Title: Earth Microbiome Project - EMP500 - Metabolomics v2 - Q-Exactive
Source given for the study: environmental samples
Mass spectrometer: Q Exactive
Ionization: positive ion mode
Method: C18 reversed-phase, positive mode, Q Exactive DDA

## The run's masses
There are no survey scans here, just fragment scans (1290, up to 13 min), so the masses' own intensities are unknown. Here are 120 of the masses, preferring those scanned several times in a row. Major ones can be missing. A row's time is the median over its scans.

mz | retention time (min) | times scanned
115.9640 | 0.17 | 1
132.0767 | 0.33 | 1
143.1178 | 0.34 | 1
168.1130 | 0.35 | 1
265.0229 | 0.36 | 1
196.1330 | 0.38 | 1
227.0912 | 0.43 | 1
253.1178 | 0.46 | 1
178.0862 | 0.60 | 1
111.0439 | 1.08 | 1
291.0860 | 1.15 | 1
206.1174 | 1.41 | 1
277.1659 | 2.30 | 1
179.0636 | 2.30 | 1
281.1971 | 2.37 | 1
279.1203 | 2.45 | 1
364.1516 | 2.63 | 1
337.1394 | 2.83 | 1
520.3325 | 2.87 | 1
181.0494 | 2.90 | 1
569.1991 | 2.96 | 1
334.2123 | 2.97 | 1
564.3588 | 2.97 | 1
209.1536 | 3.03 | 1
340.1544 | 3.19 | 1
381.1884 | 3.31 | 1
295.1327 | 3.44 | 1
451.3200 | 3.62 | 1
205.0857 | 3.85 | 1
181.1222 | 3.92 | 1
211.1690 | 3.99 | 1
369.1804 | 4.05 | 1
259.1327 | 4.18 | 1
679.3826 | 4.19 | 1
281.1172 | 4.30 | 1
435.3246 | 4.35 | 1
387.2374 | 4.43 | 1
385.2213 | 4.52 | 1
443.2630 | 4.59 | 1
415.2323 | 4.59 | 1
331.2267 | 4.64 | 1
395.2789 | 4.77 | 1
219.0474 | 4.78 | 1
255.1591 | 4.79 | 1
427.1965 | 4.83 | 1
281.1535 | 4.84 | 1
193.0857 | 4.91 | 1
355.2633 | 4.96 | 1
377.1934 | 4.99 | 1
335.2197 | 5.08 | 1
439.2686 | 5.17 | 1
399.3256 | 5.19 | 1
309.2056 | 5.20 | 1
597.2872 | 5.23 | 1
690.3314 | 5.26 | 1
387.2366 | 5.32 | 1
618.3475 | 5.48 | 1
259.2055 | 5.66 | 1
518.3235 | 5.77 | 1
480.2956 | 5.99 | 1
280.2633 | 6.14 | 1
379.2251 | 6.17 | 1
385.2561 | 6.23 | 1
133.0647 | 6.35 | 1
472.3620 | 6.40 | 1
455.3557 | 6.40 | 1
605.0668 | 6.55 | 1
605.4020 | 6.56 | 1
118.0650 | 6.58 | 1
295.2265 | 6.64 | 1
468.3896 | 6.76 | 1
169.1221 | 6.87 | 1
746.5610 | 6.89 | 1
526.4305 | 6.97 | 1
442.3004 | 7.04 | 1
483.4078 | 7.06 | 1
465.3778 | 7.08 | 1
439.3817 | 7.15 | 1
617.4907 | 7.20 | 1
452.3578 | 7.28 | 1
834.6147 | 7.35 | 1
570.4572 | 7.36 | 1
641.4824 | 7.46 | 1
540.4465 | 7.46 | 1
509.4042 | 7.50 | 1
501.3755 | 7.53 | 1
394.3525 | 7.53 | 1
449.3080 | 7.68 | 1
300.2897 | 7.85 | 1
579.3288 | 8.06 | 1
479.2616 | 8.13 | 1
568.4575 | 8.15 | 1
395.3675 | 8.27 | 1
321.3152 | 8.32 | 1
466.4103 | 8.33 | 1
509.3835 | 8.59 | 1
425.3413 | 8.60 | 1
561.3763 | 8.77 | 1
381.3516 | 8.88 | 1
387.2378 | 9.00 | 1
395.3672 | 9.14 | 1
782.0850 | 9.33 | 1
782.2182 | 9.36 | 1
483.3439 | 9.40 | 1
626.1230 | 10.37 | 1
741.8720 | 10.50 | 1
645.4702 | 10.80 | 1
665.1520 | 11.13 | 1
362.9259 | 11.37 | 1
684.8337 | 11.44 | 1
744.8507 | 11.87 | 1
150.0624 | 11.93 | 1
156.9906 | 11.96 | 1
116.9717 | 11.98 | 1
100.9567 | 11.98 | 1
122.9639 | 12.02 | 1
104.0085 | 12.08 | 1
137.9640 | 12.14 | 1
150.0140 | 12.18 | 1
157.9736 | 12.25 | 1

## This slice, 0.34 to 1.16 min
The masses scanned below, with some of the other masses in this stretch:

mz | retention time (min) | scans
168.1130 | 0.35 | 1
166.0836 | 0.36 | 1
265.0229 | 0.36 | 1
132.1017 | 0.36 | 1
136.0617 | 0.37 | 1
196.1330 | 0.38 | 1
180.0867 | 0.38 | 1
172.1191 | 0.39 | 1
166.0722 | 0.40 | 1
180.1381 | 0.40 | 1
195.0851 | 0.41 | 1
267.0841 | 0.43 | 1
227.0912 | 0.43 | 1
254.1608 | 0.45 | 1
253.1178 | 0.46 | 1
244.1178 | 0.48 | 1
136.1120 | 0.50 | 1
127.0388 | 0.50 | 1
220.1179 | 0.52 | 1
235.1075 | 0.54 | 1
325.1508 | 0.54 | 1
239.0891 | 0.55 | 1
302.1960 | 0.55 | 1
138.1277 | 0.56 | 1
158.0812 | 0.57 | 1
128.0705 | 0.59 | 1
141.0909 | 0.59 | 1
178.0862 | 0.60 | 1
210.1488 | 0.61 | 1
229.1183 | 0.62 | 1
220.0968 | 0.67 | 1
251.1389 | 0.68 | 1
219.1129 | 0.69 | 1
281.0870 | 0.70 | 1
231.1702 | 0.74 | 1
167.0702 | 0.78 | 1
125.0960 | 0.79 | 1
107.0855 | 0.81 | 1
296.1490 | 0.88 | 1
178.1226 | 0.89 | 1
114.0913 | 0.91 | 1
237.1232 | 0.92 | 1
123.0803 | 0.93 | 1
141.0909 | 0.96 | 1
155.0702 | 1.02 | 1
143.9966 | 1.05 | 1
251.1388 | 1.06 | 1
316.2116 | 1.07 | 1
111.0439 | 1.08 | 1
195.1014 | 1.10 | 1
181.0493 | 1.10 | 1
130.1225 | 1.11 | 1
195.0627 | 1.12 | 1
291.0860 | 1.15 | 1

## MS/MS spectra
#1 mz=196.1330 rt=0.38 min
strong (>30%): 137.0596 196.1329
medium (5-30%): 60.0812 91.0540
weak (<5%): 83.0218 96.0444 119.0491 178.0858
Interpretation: Ion formula C11H18NO2+; adduct and structure open. Likely class: Phenols.
Peaks: 60.0812 = C3H10N+; 91.0540 = C7H7+; 137.0596 = C8H9O2+ (loss of C3H9N); 196.1329 = C11H18NO2+ (precursor)
Structure candidates for C11H18NO2 [M]+, most likely first: 17% Coryneine, C[N+](C)(C)CCc1ccc(O)c(O)c1; 83% not listed

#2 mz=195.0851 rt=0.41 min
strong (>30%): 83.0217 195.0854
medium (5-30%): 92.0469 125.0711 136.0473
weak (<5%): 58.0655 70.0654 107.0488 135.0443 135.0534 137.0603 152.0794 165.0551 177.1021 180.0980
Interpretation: Ion C6H12N4NaO2+, likely [M+Na]+ of C6H12N4O2; structure open.
Peaks: 58.0655 = C3H8N+; 70.0654 = C4H8N+; 92.0469 = C4H7NNa+; 125.0711 = C6H9N2O+ (loss of H3N2NaO); 136.0473 = C4H7N3NaO+ (loss of C2H5NO); 152.0794 = C5H11N3NaO+ (loss of HNCO); 195.0854 = C6H12N4NaO2+ (precursor)
Structure candidates for C6H12N4O2 [M+Na]+, most likely first: 15% 1-(carbamoylamino)but-1-enylurea, CCC=C(NC(N)=O)NC(N)=O; 13% NC(=O)NC1CCCN1C(N)=O (in silico); 5% Crotonylidene diurea, CC1CC(NC(N)=O)NC(=O)N1; 5% [1-(carbamoylamino)cyclobutyl]urea, NC(=O)NC1(NC(N)=O)CCC1; 62% not listed

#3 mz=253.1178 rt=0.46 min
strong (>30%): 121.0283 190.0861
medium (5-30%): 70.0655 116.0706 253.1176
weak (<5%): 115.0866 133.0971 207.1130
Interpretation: Ion C12H17N2O4+, likely [M+H]+ of C12H16N2O4; structure open. Likely class: Carboxylic acids and derivatives.
Peaks: 70.0655 = C4H8N+; 116.0706 = C5H10NO2+; 121.0283 = C7H5O2+; 190.0861 = C11H12NO2+ (loss of CH5NO2); 253.1176 = C12H17N2O4+ (precursor)
Structure candidates for C12H16N2O4 [M+H]+, most likely first: 22% NC(CCCNC(=O)c1ccccc1O)C(=O)O (in silico); 78% not listed

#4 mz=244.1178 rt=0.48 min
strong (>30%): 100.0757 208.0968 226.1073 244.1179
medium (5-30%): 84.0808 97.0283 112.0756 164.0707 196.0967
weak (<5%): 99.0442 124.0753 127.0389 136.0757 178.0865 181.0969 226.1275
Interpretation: Ion formula C11H18NO5+; adduct and structure open. Likely class: Organooxygen compounds.
Peaks: 84.0808 = C5H10N+; 97.0283 = C5H5O2+; 100.0757 = C5H10NO+; 112.0756 = C6H10NO+; 124.0753 = C7H10NO+; 136.0757 = C8H10NO+; 164.0707 = C9H10NO2+; 178.0865 = C10H12NO2+; 196.0967 = C10H14NO3+ (loss of CH4O2); 208.0968 = C11H14NO3+ (loss of 2 H2O); 226.1073 = C11H16NO4+ (loss of H2O); 244.1179 = C11H18NO5+ (precursor)
Structure candidates for C11H19NO6 [M+H-H2O]+, most likely first: 9% O=C1CCCCN1CC1(O)OC(CO)C(O)C1O (in silico); 4% O=C1CCCCN1CC1(O)OCC(O)C(O)C1O (in silico); 87% not listed

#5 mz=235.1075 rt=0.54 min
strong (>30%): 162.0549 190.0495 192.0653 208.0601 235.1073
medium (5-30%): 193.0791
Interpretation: Ion formula C12H15N2O3+; adduct and structure open.
Peaks: 162.0549 = C9H8NO2+ (loss of C3H7NO); 190.0495 = C10H8NO3+ (loss of C2H7N); 192.0653 = C10H10NO3+ (loss of C2H5N); 235.1073 = C12H15N2O3+ (precursor)

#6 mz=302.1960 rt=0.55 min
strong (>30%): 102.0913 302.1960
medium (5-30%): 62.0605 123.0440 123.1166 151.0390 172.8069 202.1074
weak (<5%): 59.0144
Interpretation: Ion C15H28NO5+, likely [M+H]+ of C15H27NO5; structure open.
Peaks: 62.0605 = C2H8NO+; 102.0913 = C5H12NO+; 123.0440 = C7H7O2+; 123.1166 = C9H15+; 151.0390 = C8H7O3+; 202.1074 = C9H16NO4+; 302.1960 = C15H28NO5+ (precursor)
Structure candidates for C15H27NO5 [M+H]+, most likely first: 24% CC1(C)CC(OC(=O)CCC(=O)O)CC(C)(C)N1CCO; 3% CC1(C)CC(O)CC(C)(C)N1C(CCCC(=O)O)C(=O)O (in silico); 73% not listed

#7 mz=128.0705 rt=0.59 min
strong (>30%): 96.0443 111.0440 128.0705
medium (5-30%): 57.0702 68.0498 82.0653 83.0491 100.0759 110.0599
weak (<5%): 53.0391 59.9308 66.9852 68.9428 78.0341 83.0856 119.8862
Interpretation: Ion formula C6H10NO2+; adduct and structure open.
Peaks: 53.0391 = C4H5+ (loss of C2H5NO2); 57.0702 = C4H9+ (loss of C2HNO2); 68.0498 = C4H6N+ (loss of C2H4O2); 82.0653 = C5H8N+ (loss of CH2O2); 83.0491 = C5H7O+ (loss of CH3NO); 96.0443 = C5H6NO+ (loss of CH4O); 100.0759 = C5H10NO+ (loss of CO); 110.0599 = C6H8NO+ (loss of H2O); 111.0440 = C6H7O2+ (loss of NH3); 128.0705 = C6H10NO2+ (precursor)

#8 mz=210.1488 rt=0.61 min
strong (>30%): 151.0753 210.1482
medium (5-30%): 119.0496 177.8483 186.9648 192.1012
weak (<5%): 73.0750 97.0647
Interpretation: Ion formula C12H20NO2+; adduct and structure open. Likely class: Phenols.
Peaks: 97.0647 = C6H9O+; 151.0753 = C9H11O2+ (loss of C3H9N); 210.1482 = C12H20NO2+ (precursor)

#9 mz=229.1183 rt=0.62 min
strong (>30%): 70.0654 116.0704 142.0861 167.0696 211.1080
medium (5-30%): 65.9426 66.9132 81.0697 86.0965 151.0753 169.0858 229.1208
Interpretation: Ion C10H17N2O4+, likely [M+H]+ of C10H16N2O4; structure open. Likely class: Carboxylic acids and derivatives.
Peaks: 70.0654 = C4H8N+; 81.0697 = C6H9+; 86.0965 = C5H12N+; 116.0704 = C5H10NO2+; 142.0861 = C7H12NO2+ (loss of C3H5NO2); 151.0753 = C9H11O2+ (loss of CH6N2O2); 167.0696 = C9H11O3+ (loss of CH6N2O); 169.0858 = C9H13O3+ (loss of CH4N2O); 211.1080 = C10H15N2O3+ (loss of H2O); 229.1208 = C10H17N2O4+ (precursor)
Structure candidates for C10H16N2O4 [M+H]+, most likely first: 12% Hydroxyprolyl-Proline, O=C(O)C1CCCN1C(=O)C1CC(O)CN1; 3% O=C(OC(=O)C1CC(O)CN1)C1CCCN1; 85% not listed

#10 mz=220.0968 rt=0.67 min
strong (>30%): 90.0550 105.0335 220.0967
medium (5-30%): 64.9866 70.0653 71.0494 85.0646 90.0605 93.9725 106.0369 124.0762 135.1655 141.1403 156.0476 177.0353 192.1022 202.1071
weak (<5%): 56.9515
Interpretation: Ion formula C12H14NO3+; adduct and structure open.
Peaks: 70.0653 = C4H8N+; 71.0494 = C4H7O+; 85.0646 = C5H9O+; 90.0550 = C3H8NO2+; 105.0335 = C7H5O+; 124.0762 = C7H10NO+ (loss of C5H4O2); 192.1022 = C11H14NO2+ (loss of CO); 220.0967 = C12H14NO3+ (precursor)

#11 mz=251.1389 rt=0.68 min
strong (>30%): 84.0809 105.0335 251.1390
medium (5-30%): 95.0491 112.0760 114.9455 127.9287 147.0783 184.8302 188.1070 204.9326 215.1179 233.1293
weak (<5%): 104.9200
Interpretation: Tentatively 6-amino-2-benzamidohexanoic acid, NCCCCC(NC(=O)c1ccccc1)C(=O)O (C13H18N2O3, [M+H]+).
Peaks: 84.0809 = C5H10N+; 95.0491 = C6H7O+; 105.0335 = C7H5O+; 112.0760 = C6H10NO+; 188.1070 = C12H14NO+ (loss of CH5NO2); 215.1179 = C13H15N2O+ (loss of 2 H2O); 233.1293 = C13H17N2O2+ (loss of H2O); 251.1390 = C13H19N2O3+ (precursor)
Structure candidates for C13H18N2O3 [M+H]+, most likely first: 60% 6-amino-2-benzamidohexanoic acid, NCCCCC(NC(=O)c1ccccc1)C(=O)O; 4% 2-amino-6-(phenylformamido)hexanoic acid, NC(CCCCNC(=O)c1ccccc1)C(=O)O; 36% not listed

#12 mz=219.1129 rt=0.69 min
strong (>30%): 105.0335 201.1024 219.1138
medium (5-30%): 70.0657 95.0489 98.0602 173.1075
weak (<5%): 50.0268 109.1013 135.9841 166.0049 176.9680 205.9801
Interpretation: Ion C12H15N2O2+, likely [M+H]+ of C12H14N2O2; structure open.
Peaks: 70.0657 = C4H8N+; 95.0489 = C6H7O+; 98.0602 = C5H8NO+; 105.0335 = C7H5O+; 109.1013 = C8H13+; 173.1075 = C11H13N2+ (loss of CH2O2); 201.1024 = C12H13N2O+ (loss of H2O); 219.1138 = C12H15N2O2+ (precursor)
Structure candidates for C12H14N2O2 [M+H]+, most likely first: 20% N-(2-oxopiperidin-3-yl)benzamide, O=C(NC1CCCNC1=O)c1ccccc1; 80% not listed

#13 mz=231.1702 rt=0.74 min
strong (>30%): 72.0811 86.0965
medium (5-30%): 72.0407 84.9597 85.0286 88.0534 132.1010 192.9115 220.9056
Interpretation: Ion C11H23N2O3+, likely [M+H]+ of C11H22N2O3; structure open. Likely class: Carboxylic acids and derivatives.
Peaks: 72.0811 = C4H10N+; 85.0286 = C4H5O2+; 86.0965 = C5H12N+; 132.1010 = C6H14NO2+ (loss of C5H9NO)
Structure candidates for C11H22N2O3 [M+H]+, most likely first: 18% Valylleucine, CC(C)CC(NC(=O)C(N)C(C)C)C(=O)O; 8% ValylIsoleucine, CCC(C)C(NC(=O)C(N)C(C)C)C(=O)O; 74% not listed

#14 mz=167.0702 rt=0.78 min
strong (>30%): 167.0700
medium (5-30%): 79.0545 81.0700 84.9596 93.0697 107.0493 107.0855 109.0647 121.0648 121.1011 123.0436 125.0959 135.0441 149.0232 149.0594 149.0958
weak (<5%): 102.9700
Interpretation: Ion formula C9H11O3+; adduct and structure open.
Peaks: 79.0545 = C6H7+ (loss of C3H4O3); 81.0700 = C6H9+ (loss of C3H2O3); 93.0697 = C7H9+ (loss of C2H2O3); 107.0493 = C7H7O+ (loss of C2H4O2); 109.0647 = C7H9O+ (loss of C2H2O2); 121.0648 = C8H9O+ (loss of CH2O2); 123.0436 = C7H7O2+ (loss of C2H4O); 135.0441 = C8H7O2+ (loss of CH4O); 149.0594 = C9H9O2+ (loss of H2O); 167.0700 = C9H11O3+ (precursor)

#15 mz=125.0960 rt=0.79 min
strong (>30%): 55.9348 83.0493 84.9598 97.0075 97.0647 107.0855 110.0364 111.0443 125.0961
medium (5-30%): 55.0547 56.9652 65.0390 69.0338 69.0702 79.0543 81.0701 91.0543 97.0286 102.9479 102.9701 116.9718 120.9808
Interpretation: Ion formula C8H13O+; adduct and structure open. Some main peaks are unassigned, so the spectrum may be mixed.

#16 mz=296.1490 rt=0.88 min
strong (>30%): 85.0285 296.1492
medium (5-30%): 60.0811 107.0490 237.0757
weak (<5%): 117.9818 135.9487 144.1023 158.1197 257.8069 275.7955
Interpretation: Ion formula C15H22NO5+; adduct and structure open. Likely class: Fatty Acyls.
Peaks: 60.0811 = C3H10N+; 85.0285 = C4H5O2+; 107.0490 = C7H7O+; 144.1023 = C7H14NO2+; 237.0757 = C12H13O5+ (loss of C3H9N); 296.1492 = C15H22NO5+ (precursor)
Structure candidates for C15H21NO5 [M+H]+, most likely first: 28% 4-hydroxyphenylacetoylcarnitine, C[N+](C)(C)CC(CC(=O)[O-])OC(=O)Cc1ccc(O)cc1; 3% C[N+](C)(C)CC(CC(=O)[O-])OC(=O)Cc1cccc(O)c1 (in silico); 69% not listed

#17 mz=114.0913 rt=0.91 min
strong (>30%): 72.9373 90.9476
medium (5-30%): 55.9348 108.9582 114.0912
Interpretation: Ion formula probably C6H12NO+. Some main peaks are unassigned, so the spectrum may be mixed.

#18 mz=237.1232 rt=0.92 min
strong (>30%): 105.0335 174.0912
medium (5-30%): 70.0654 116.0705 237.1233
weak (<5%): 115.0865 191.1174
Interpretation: Tentatively n5-benzoylornithine, NC(CCCNC(=O)c1ccccc1)C(=O)O (C12H16N2O3, [M+H]+). Likely class: Carboxylic acids and derivatives.
Peaks: 70.0654 = C4H8N+; 105.0335 = C7H5O+; 116.0705 = C5H10NO2+; 174.0912 = C11H12NO+ (loss of CH5NO2); 191.1174 = C11H15N2O+ (loss of CH2O2); 237.1233 = C12H17N2O3+ (precursor)
Structure candidates for C12H16N2O3 [M+H]+, most likely first: 66% n5-benzoylornithine, NC(CCCNC(=O)c1ccccc1)C(=O)O; 7% 5-amino-2-benzamidopentanoic acid, NCCCC(NC(=O)c1ccccc1)C(=O)O; 27% not listed

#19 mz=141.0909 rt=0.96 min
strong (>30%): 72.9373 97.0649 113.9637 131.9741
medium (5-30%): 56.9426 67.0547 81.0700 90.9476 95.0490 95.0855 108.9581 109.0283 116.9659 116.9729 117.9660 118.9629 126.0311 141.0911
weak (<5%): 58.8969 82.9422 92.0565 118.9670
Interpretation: Ion formula C8H13O2+; adduct and structure open. Some main peaks are unassigned, so the spectrum may be mixed.

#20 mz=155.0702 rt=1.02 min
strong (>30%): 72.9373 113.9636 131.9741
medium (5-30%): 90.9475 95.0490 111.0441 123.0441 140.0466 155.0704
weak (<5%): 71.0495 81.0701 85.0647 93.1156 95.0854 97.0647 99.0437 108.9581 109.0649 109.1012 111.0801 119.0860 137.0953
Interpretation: Ion C8H11O3+, likely [M+H]+ of C8H10O3; structure open. Some main peaks are unassigned, so the spectrum may be mixed.

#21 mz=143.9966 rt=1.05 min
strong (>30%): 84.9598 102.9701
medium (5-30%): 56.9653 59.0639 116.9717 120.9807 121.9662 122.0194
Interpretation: Reads as inorganic or metal-containing ion.

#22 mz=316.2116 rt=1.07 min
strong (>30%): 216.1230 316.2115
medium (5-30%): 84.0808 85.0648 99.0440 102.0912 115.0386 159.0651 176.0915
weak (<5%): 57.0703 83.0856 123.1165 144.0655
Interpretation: Tentatively COC(=O)CCC(=O)OCCN1C(C)(C)CC(O)CC1(C)C (C16H29NO5, [M+H]+).
Peaks: 57.0703 = C4H9+; 84.0808 = C5H10N+; 85.0648 = C5H9O+; 99.0440 = C5H7O2+; 102.0912 = C5H12NO+; 115.0386 = C5H7O3+; 159.0651 = C7H11O4+; 176.0915 = C7H14NO4+; 216.1230 = C10H18NO4+; 316.2115 = C16H30NO5+ (precursor)
Structure candidates for C16H29NO5 [M+H]+, most likely first: 66% COC(=O)CCC(=O)OCCN1C(C)(C)CC(O)CC1(C)C; 6% C=C(CC(=O)OC)OOCCN1C(C)(C)CC(O)CC1(C)C; 3% COC(=O)CCC(=O)OCCN1C(C)(C)CCC(O)C1(C)C; 25% not listed

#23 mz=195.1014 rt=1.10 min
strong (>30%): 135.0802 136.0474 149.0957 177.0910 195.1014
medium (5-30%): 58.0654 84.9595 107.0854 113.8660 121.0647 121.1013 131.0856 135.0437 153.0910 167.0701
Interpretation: Ion C11H15O3+, likely [M+H]+ of C11H14O3; structure open.
Peaks: 107.0854 = C8H11+ (loss of C3H4O3); 121.0647 = C8H9O+ (loss of C3H6O2); 121.1013 = C9H13+ (loss of C2H2O3); 131.0856 = C10H11+ (loss of CH2O2 + H2O); 135.0437 = C8H7O2+ (loss of C3H8O); 135.0802 = C9H11O+ (loss of C2H4O2); 149.0957 = C10H13O+ (loss of CH2O2); 153.0910 = C9H13O2+ (loss of C2H2O); 167.0701 = C9H11O3+ (loss of C2H4); 177.0910 = C11H13O2+ (loss of H2O); 195.1014 = C11H15O3+ (precursor)
Structure candidates for C11H14O3 [M+H]+, most likely first: 18% Galiellalactone, CC1C=C2C(=O)OC3CCC(C1)C23O; 6% Dehydrololiolide, (R)-, CC1(C)CC(=O)CC2(C)OC(=O)C=C12; 4% 4a,5-dimethyl-4,5,6,7-tetrahydroisochromene-1,3-dione, CC1CCC=C2C(=O)OC(=O)CC21C; 3% 8-methyl-2-oxatricyclo[6.3.0.01,5]undecane-3,9-dione, CC12CCC3CC(=O)OC31CCC2=O; 69% not listed

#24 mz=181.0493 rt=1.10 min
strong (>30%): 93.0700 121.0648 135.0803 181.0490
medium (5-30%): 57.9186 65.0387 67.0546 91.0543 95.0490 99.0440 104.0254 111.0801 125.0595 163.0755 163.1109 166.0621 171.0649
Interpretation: Tentatively Syringic acid, COc1cc(C(=O)O)cc(OC)c1O (C9H10O5, [M+H-H2O]+).
Peaks: 65.0387 = C5H5+; 67.0546 = C5H7+; 91.0543 = C7H7+ (loss of C2H2O4); 93.0700 = C7H9+ (loss of C2O4); 95.0490 = C6H7O+ (loss of C3H2O3); 99.0440 = C5H7O2+ (loss of C4H2O2); 104.0254 = C7H4O+•; 125.0595 = C7H9O2+ (loss of C2O2); 181.0490 = C9H9O4+ (precursor)
Structure candidates for C9H10O5 [M+H-H2O]+, most likely first: 56% Syringic acid, COc1cc(C(=O)O)cc(OC)c1O; 4% 3-Hydroxy-4,5-dimethoxybenzoic acid, COc1cc(C(=O)O)cc(O)c1OC; 40% not listed

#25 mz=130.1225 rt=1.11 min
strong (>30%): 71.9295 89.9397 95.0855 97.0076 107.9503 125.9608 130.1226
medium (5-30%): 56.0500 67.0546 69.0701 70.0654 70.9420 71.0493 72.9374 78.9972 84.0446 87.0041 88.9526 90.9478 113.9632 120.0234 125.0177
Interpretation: Ion formula probably C7H16NO+. Some main peaks are unassigned, so the spectrum may be mixed.

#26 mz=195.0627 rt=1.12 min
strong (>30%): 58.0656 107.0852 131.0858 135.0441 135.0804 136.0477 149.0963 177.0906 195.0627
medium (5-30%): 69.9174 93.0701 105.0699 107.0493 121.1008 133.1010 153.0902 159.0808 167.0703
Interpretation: Ion formula probably C8H12NaO4+.

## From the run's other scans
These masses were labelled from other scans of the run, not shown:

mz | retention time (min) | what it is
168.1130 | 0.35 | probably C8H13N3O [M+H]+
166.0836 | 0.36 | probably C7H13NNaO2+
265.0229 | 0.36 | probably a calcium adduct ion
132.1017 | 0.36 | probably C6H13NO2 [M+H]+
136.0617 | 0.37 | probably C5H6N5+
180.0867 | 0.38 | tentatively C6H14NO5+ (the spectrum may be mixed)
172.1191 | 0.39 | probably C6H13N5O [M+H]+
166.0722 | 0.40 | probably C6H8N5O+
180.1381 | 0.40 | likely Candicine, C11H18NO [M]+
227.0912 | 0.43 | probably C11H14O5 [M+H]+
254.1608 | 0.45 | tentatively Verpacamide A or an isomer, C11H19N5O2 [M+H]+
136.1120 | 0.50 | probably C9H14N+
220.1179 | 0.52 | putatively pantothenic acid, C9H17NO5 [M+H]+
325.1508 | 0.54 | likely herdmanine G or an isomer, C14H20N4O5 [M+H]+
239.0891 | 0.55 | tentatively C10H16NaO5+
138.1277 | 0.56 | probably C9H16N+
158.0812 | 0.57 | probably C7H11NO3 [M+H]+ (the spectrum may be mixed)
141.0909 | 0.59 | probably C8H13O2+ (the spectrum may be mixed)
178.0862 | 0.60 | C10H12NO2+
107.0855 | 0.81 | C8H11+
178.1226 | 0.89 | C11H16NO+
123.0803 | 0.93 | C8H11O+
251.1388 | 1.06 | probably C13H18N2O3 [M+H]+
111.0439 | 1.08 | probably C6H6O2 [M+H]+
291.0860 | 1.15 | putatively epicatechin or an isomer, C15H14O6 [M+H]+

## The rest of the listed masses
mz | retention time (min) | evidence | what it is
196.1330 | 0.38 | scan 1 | C11H18NO2+
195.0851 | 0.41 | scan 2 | probably C6H12N4O2 [M+Na]+
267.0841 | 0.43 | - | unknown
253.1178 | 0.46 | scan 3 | probably C12H16N2O4 [M+H]+
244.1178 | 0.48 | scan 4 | C11H18NO5+
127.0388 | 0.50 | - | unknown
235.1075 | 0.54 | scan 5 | C12H15N2O3+
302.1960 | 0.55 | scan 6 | probably C15H27NO5 [M+H]+
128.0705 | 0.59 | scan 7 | C6H10NO2+
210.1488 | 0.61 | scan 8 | C12H20NO2+
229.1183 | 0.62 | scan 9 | probably C10H16N2O4 [M+H]+
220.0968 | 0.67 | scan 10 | C12H14NO3+
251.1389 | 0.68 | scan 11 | tentatively 6-amino-2-benzamidohexanoic acid, C13H18N2O3 [M+H]+
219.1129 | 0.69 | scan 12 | probably C12H14N2O2 [M+H]+
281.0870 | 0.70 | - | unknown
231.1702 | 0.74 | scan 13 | probably C11H22N2O3 [M+H]+
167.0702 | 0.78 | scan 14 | C9H11O3+
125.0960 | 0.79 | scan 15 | probably C8H13O+ (the spectrum may be mixed)
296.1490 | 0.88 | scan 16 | C15H22NO5+
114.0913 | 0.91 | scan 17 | tentatively C6H12NO+ (the spectrum may be mixed)
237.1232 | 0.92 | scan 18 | tentatively n5-benzoylornithine, C12H16N2O3 [M+H]+
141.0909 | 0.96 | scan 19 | probably C8H13O2+ (the spectrum may be mixed)
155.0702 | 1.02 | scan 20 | probably C8H10O3 [M+H]+ (the spectrum may be mixed)
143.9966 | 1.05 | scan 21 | probably an inorganic or metal-containing ion
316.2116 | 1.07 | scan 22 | tentatively COC(=O)CCC(=O)OCCN1C(C)(C)CC(O)CC1(C)C, C16H29NO5 [M+H]+, usually a lab contaminant
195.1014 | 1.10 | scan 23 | probably C11H14O3 [M+H]+
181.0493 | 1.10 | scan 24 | tentatively Syringic acid, C9H10O5 [M+H-H2O]+
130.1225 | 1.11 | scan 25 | tentatively C7H16NO+ (the spectrum may be mixed)
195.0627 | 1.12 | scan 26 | tentatively C8H12NaO4+